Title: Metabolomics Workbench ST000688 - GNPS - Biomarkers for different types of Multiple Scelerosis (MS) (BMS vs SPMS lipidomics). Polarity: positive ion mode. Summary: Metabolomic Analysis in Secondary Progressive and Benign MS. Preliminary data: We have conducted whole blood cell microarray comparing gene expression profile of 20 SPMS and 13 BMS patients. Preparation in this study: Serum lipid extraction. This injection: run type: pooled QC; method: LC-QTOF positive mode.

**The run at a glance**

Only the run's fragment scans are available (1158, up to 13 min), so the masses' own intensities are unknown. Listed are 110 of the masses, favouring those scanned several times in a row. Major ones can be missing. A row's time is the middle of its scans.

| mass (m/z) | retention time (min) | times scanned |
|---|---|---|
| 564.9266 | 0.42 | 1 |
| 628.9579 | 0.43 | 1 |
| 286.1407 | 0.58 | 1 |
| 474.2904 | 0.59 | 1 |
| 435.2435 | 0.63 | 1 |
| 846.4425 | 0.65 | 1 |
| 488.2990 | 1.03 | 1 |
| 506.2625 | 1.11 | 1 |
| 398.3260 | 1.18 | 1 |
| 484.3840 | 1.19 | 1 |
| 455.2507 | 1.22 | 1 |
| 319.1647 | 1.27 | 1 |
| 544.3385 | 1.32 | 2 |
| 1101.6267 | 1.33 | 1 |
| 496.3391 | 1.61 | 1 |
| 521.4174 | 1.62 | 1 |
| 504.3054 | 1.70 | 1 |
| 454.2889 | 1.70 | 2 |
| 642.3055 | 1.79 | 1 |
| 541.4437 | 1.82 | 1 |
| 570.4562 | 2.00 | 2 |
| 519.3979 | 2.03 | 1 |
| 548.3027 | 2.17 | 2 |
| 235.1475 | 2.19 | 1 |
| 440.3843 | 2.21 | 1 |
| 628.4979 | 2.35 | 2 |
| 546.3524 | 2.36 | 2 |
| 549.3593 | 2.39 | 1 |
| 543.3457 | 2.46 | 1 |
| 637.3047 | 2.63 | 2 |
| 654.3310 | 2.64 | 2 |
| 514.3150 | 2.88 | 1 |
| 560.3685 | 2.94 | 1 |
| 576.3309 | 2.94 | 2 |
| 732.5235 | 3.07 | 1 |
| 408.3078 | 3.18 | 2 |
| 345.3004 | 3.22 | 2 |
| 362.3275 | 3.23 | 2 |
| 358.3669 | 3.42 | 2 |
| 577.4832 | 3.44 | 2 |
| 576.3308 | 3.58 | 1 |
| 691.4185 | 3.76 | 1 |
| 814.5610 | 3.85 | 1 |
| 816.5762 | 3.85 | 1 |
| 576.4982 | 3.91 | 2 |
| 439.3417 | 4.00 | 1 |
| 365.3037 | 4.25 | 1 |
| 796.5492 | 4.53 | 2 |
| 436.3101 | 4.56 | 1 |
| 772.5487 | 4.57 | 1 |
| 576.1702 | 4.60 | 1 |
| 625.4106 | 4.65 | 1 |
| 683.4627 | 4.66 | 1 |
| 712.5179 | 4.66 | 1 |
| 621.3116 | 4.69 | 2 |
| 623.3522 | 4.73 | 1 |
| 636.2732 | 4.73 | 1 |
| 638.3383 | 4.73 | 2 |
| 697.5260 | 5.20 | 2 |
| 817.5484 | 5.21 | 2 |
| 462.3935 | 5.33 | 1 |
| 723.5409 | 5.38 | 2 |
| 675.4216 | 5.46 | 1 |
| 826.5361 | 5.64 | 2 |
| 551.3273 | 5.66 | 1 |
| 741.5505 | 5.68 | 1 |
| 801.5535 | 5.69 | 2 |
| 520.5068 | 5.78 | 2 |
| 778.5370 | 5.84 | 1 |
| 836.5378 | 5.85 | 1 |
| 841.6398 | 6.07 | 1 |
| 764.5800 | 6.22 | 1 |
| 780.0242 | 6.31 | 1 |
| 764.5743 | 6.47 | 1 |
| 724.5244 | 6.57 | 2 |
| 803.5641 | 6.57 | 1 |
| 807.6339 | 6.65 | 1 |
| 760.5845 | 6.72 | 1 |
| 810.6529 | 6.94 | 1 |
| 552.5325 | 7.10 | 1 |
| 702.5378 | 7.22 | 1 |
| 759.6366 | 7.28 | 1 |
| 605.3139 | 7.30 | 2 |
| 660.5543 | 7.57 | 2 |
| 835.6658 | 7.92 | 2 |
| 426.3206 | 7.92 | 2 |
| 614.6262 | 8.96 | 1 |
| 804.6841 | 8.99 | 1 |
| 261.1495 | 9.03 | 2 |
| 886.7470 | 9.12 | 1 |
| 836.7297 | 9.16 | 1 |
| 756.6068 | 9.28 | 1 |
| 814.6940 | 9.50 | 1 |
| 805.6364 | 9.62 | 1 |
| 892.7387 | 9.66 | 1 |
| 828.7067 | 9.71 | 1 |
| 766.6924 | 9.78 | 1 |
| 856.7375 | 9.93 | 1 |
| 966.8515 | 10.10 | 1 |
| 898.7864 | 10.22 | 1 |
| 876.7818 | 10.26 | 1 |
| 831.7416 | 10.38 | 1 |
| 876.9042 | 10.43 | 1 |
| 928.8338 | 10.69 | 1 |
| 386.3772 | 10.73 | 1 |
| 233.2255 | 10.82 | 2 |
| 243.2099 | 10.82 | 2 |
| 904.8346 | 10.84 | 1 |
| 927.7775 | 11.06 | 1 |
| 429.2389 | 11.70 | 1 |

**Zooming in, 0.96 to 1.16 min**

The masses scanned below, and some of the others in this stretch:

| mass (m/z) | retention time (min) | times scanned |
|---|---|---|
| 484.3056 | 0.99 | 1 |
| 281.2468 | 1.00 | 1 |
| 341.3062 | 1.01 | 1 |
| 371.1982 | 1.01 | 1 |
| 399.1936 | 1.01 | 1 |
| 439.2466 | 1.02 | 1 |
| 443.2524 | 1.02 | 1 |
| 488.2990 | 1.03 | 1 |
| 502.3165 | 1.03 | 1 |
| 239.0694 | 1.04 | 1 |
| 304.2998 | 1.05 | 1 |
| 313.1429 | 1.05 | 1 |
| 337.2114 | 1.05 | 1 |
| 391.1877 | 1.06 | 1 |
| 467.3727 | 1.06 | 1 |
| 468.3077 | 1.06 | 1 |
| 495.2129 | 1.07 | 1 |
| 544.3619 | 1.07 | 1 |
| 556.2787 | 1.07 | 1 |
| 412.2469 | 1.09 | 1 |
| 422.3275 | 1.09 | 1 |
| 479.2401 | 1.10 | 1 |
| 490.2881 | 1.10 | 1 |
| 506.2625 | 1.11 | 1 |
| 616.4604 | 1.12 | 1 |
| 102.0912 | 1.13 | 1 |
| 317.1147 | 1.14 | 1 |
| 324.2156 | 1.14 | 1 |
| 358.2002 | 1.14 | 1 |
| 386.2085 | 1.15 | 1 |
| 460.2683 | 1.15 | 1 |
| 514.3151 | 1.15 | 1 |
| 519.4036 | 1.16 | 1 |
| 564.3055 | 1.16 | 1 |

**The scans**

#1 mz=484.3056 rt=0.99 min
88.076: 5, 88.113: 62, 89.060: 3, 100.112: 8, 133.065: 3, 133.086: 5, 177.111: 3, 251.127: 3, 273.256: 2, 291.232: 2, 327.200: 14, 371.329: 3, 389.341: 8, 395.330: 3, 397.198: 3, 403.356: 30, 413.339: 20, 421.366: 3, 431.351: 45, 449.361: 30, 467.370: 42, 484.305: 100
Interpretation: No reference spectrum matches. Formula: undetermined. Small ions: 100.112 C6H14N+, 88.113 C5H14N+, 88.076 C4H10NO+.

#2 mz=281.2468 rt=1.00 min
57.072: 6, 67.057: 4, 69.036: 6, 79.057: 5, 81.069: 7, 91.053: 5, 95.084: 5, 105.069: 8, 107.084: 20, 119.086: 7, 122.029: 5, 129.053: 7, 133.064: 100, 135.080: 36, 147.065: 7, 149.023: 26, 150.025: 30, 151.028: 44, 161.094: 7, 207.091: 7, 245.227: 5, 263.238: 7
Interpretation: Tentative composition C18H33O2+. Another ion of the same compound would help confirm this.

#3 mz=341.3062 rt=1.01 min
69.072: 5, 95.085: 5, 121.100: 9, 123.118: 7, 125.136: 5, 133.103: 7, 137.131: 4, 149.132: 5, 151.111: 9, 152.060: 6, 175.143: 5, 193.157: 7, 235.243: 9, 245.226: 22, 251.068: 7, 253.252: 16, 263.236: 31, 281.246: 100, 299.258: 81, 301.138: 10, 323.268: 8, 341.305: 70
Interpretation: C21H41O3+; most likely C21H40O3 as [M+H]+. No structure assigned. Confidence 0.73.
Peak formulas, by exact mass: 95.085 = C7H11+; 121.100 = C9H13+; 137.131 = C10H17+; 149.132 = C11H17+; 151.111 = C10H15O+; 235.243 = C17H31+; 245.226 = C18H29+; 253.252 = C17H33O+ (C4H8O2 lost); 263.236 = C18H31O+; 281.246 = C18H33O2+ (C3H8O lost); 299.258 = C18H35O3+ (C3H6 lost); 341.305 = precursor

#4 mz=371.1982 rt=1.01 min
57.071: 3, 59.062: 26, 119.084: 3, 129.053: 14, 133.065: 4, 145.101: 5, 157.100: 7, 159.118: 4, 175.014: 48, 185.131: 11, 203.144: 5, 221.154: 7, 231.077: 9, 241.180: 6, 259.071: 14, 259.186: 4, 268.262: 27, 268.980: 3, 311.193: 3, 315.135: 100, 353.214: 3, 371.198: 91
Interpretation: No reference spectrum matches. Formula: undetermined. Precursor loses C4H8 to 315.135. Small ions: 157.100 C12H13+, 145.101 C11H13+.

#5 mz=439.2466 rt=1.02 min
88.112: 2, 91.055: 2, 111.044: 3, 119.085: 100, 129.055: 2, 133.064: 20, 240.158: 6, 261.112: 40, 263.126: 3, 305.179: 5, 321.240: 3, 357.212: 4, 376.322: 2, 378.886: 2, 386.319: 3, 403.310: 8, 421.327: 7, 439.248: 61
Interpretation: Tentative composition C27H35O5+. Confidence 0.57.
Peak formulas, by exact mass: 119.085 = C9H11+; 133.064 = C9H9O+; 261.112 = C15H17O4+; 439.248 = precursor

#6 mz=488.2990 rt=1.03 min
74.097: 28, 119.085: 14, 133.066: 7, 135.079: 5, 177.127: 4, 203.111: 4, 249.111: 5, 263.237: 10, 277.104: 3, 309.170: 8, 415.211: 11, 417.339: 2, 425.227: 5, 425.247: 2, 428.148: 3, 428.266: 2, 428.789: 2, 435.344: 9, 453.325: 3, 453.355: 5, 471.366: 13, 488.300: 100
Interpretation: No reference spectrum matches. Formula: undetermined. Small ions: 119.085 C9H11+, 74.097 C4H12N+.

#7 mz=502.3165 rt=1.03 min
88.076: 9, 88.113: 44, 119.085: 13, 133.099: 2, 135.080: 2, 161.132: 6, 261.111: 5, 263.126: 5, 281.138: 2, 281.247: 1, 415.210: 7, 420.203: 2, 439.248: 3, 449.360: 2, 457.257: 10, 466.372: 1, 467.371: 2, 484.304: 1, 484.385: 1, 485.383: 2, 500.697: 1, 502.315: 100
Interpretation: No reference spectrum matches. Formula candidates: C29H44NO6+ 0.78; C22H49NO9P+ 0.20. The first would be C29H43NO6 as [M+H]+. Assuming C29H44NO6+: assigned product ions: 457.257 C27H37O6+, 439.248 C27H35O5+, 415.210 C24H31O6+, 263.126 C15H19O4+, 261.111 C15H17O4+, 161.132 C12H17+, 135.080 C9H11O+, 119.085 C9H11+, 88.113 C5H14N+, 88.076 C4H10NO+. Precursor loses C2H7N to 457.257.

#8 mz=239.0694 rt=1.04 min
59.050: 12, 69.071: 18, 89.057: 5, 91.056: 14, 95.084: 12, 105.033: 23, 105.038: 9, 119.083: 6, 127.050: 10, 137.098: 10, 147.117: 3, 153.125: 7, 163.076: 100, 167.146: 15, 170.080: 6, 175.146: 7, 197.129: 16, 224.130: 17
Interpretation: Tentative composition C15H11O3+. The call may need more than this one scan.

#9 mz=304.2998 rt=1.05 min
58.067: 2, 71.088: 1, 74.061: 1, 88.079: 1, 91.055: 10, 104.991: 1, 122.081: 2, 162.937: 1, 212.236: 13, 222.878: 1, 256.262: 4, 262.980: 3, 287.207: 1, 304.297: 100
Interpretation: Composition C21H38N+; not identified further. This scan alone may not settle the call.

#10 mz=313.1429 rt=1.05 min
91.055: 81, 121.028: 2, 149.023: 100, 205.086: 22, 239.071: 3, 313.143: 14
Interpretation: [M+H]+ of C19H20O4; probably Benzyl butyl phthalate, CCCCOC(=O)c1ccccc1C(=O)OCc1ccccc1 or a near isomer. Confidence 0.81. Class: Benzene and substituted derivatives.
Ranked candidates for C19H20O4 [M+H]+: 0.45 Benzyl butyl phthalate, CCCCOC(=O)c1ccccc1C(=O)OCc1ccccc1; 0.55 other
Peak formulas, by exact mass: 91.055 = C7H7+; 149.023 = C8H5O3+; 205.086 = C12H13O3+; 313.143 = precursor

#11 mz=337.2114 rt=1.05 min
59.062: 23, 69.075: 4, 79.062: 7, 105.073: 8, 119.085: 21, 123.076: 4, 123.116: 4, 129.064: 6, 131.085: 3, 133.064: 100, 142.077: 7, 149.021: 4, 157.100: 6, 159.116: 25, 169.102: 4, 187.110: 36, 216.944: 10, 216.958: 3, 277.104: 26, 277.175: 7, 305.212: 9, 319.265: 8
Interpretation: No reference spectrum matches. Formula candidates: C18H29N2O4+ 0.24. Small ions: 159.116 C12H15+, 157.100 C12H13+, 119.085 C9H11+.

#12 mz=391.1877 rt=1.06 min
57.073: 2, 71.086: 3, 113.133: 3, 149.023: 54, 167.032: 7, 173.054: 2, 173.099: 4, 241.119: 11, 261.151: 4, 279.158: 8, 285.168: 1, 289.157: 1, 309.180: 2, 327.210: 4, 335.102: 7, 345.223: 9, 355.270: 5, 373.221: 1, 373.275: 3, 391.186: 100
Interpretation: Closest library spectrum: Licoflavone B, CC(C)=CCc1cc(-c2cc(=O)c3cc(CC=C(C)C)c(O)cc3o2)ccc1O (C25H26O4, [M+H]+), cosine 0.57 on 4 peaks; too weak to name it. Formula: undetermined. Small ions: 113.133 C8H17+, 71.086 C5H11+.

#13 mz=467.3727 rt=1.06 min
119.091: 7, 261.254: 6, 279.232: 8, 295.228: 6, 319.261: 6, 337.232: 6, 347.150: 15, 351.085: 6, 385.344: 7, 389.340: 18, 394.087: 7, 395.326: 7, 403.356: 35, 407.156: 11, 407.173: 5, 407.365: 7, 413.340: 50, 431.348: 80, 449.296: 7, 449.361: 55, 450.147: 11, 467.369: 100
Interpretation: Composition C28H51O5+; not identified further. This scan alone may not settle the call. Confidence 0.96.
Peak formulas, by exact mass: 279.232 = C18H31O2+; 295.228 = C18H31O3+; 319.261 = C21H35O2+; 385.344 = C27H45O+; 389.340 = C26H45O2+ (C2H6O3 lost); 403.356 = C27H47O2+ (CH2O2 + H2O lost); 413.340 = C28H45O2+ (3 H2O lost); 431.348 = C28H47O3+ (2 H2O lost); 449.361 = C28H49O4+ (H2O lost); 467.369 = precursor

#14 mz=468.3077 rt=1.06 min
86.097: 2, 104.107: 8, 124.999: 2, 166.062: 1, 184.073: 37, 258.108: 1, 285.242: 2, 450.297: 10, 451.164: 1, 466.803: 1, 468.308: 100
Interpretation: lysophosphatidylcholine; LPC 14:0; C22H46NO7P; [M+H]+.
Peak formulas, by exact mass: 86.097 = C5H12N+; 104.107 = C5H14NO+; 124.999 = C2H6O4P+; 184.073 = C5H15NO4P+; 285.242 = C17H33O3+; 450.297 = C22H45NO6P+ (H2O lost); 468.308 = precursor

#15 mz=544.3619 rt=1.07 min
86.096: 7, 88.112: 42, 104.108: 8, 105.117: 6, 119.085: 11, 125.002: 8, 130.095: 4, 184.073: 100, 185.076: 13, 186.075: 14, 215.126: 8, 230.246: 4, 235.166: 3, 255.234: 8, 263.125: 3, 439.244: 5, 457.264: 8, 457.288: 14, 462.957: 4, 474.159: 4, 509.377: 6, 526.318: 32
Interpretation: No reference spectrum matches. Formula: undetermined. Small ions: 119.085 C9H11+, 88.112 C5H14N+, 86.096 C5H12N+.

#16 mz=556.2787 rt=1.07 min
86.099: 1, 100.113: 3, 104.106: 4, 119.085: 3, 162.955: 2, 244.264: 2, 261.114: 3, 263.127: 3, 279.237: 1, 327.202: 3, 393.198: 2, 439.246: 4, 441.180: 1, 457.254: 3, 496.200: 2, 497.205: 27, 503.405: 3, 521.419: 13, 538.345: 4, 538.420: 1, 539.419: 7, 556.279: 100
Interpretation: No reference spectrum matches. Formula: undetermined. Precursor loses C3H9N to 497.205. Small ions: 119.085 C9H11+, 104.106 C5H14NO+, 100.113 C6H14N+.

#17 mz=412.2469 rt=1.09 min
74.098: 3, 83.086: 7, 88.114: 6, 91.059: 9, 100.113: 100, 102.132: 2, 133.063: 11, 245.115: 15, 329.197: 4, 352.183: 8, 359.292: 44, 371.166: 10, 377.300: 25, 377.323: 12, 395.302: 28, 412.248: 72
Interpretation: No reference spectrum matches. Formula: undetermined. Small ions: 100.113 C6H14N+, 83.086 C6H11+.

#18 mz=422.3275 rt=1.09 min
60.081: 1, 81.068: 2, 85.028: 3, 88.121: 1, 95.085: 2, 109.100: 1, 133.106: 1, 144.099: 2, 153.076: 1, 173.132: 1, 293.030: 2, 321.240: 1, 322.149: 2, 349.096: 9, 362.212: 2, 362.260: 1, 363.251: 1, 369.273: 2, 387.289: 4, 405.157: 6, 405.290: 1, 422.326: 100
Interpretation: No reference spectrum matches. Formula: undetermined. Precursor loses H2O + NH3 to 387.289. Small ions: 109.100 C8H13+, 95.085 C7H11+, 85.028 C4H5O2+, 60.081 C3H10N+.

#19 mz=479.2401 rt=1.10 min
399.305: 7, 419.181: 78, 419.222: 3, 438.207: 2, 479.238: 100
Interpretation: Tentative composition C27H36NaO6+. Confidence 0.89. Class: Steroids and steroid derivatives.
Peak formulas, by exact mass: 419.181 = C24H28NaO5+ (C3H8O lost); 479.238 = precursor

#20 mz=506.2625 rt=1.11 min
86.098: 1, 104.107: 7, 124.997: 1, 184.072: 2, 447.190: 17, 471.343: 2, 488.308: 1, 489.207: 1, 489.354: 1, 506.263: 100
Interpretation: Elutes with scan 14, and together they fit one molecule, C22H46NO7P, as [M+H]+ there and [M+K]+ here. [M+K]+ of LPC 14:0, C22H46NO7P. Confidence 0.90.
Peak formulas, by exact mass: 104.107 = C5H14NO+; 447.190 = C19H37KO7P+ (C3H9N lost); 506.263 = precursor

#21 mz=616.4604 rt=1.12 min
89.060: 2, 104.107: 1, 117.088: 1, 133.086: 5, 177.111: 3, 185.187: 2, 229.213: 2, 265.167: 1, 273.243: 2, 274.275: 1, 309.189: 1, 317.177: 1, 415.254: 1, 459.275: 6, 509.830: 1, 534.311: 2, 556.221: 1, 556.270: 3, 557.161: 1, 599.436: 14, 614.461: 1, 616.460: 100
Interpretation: C30H66NO11+; most likely C30H62O11 as [M+NH4]+. No structure assigned. Confidence 0.96. Class: Organooxygen compounds.
Ranked candidates for C30H62O11 [M+NH4]+: 0.45 CCCCCCCCCCOCCOCCOCCOCCOCCOCCOCCOCCOCCOCCO; 0.05 CCCCCCC(CCC)OCCOCCOCCOCCOCCOCCOCCOCCOCCOCCO; 0.50 other
Peak formulas, by exact mass: 89.060 = C4H9O2+; 133.086 = C6H13O3+; 177.111 = C8H17O4+; 273.243 = C16H33O3+; 274.275 = C16H36NO2+; 309.189 = C14H29O7+; 415.254 = C18H39O10+; 599.436 = C30H63O11+ (NH3 lost); 616.460 = precursor

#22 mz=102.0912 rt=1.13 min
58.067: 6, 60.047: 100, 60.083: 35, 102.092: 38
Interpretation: Tentative composition C5H12NO+.

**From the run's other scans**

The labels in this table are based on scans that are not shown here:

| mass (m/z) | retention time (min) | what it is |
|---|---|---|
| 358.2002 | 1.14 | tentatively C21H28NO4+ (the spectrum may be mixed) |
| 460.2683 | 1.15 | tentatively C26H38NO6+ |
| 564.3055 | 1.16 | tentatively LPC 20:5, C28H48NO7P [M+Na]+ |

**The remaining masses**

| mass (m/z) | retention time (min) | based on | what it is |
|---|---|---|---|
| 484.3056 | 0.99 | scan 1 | unknown |
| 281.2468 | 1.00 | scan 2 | tentatively C18H33O2+ |
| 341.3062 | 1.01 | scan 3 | probably C21H40O3 [M+H]+ |
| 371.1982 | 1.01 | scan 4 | unknown |
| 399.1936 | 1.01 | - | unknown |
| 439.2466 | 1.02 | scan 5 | tentatively C27H35O5+ |
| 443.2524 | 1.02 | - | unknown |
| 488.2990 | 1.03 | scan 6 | unknown |
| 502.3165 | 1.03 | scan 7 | unknown |
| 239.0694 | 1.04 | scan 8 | tentatively C15H11O3+ |
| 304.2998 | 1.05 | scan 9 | probably C21H38N+ |
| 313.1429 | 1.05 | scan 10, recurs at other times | likely Benzyl butyl phthalate or an isomer, C19H20O4 [M+H]+, usually a lab contaminant (perhaps background, or a peak's tail) |
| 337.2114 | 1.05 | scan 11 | unknown |
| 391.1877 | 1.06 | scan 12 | unknown |
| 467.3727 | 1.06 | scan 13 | probably C28H51O5+ |
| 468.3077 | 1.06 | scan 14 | LPC 14:0, C22H46NO7P [M+H]+ |
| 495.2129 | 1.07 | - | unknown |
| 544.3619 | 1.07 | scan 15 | unknown |
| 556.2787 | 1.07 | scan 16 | unknown |
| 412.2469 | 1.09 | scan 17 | unknown |
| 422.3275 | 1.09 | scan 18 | unknown |
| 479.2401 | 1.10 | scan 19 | tentatively C27H36NaO6+ |
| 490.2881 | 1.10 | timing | probably [M+Na]+ of the molecule that gives 468.3077 (LPC 14:0) |
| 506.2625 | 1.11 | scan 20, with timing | probably [M+K]+ of the molecule that gives 468.3077 (LPC 14:0) |
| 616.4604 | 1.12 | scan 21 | probably C30H62O11 [M+NH4]+ |
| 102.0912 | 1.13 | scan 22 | tentatively C5H12NO+ |
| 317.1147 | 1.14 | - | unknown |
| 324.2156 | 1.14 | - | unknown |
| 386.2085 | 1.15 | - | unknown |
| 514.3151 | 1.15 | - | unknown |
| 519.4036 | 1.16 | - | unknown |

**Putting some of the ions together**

- At 1.06 min, 3 masses probably come from one molecule, LPC 14:0 (C22H46NO7P): 468.3077 [M+H]+, 490.2881 [M+Na]+ and 506.2625 [M+K]+.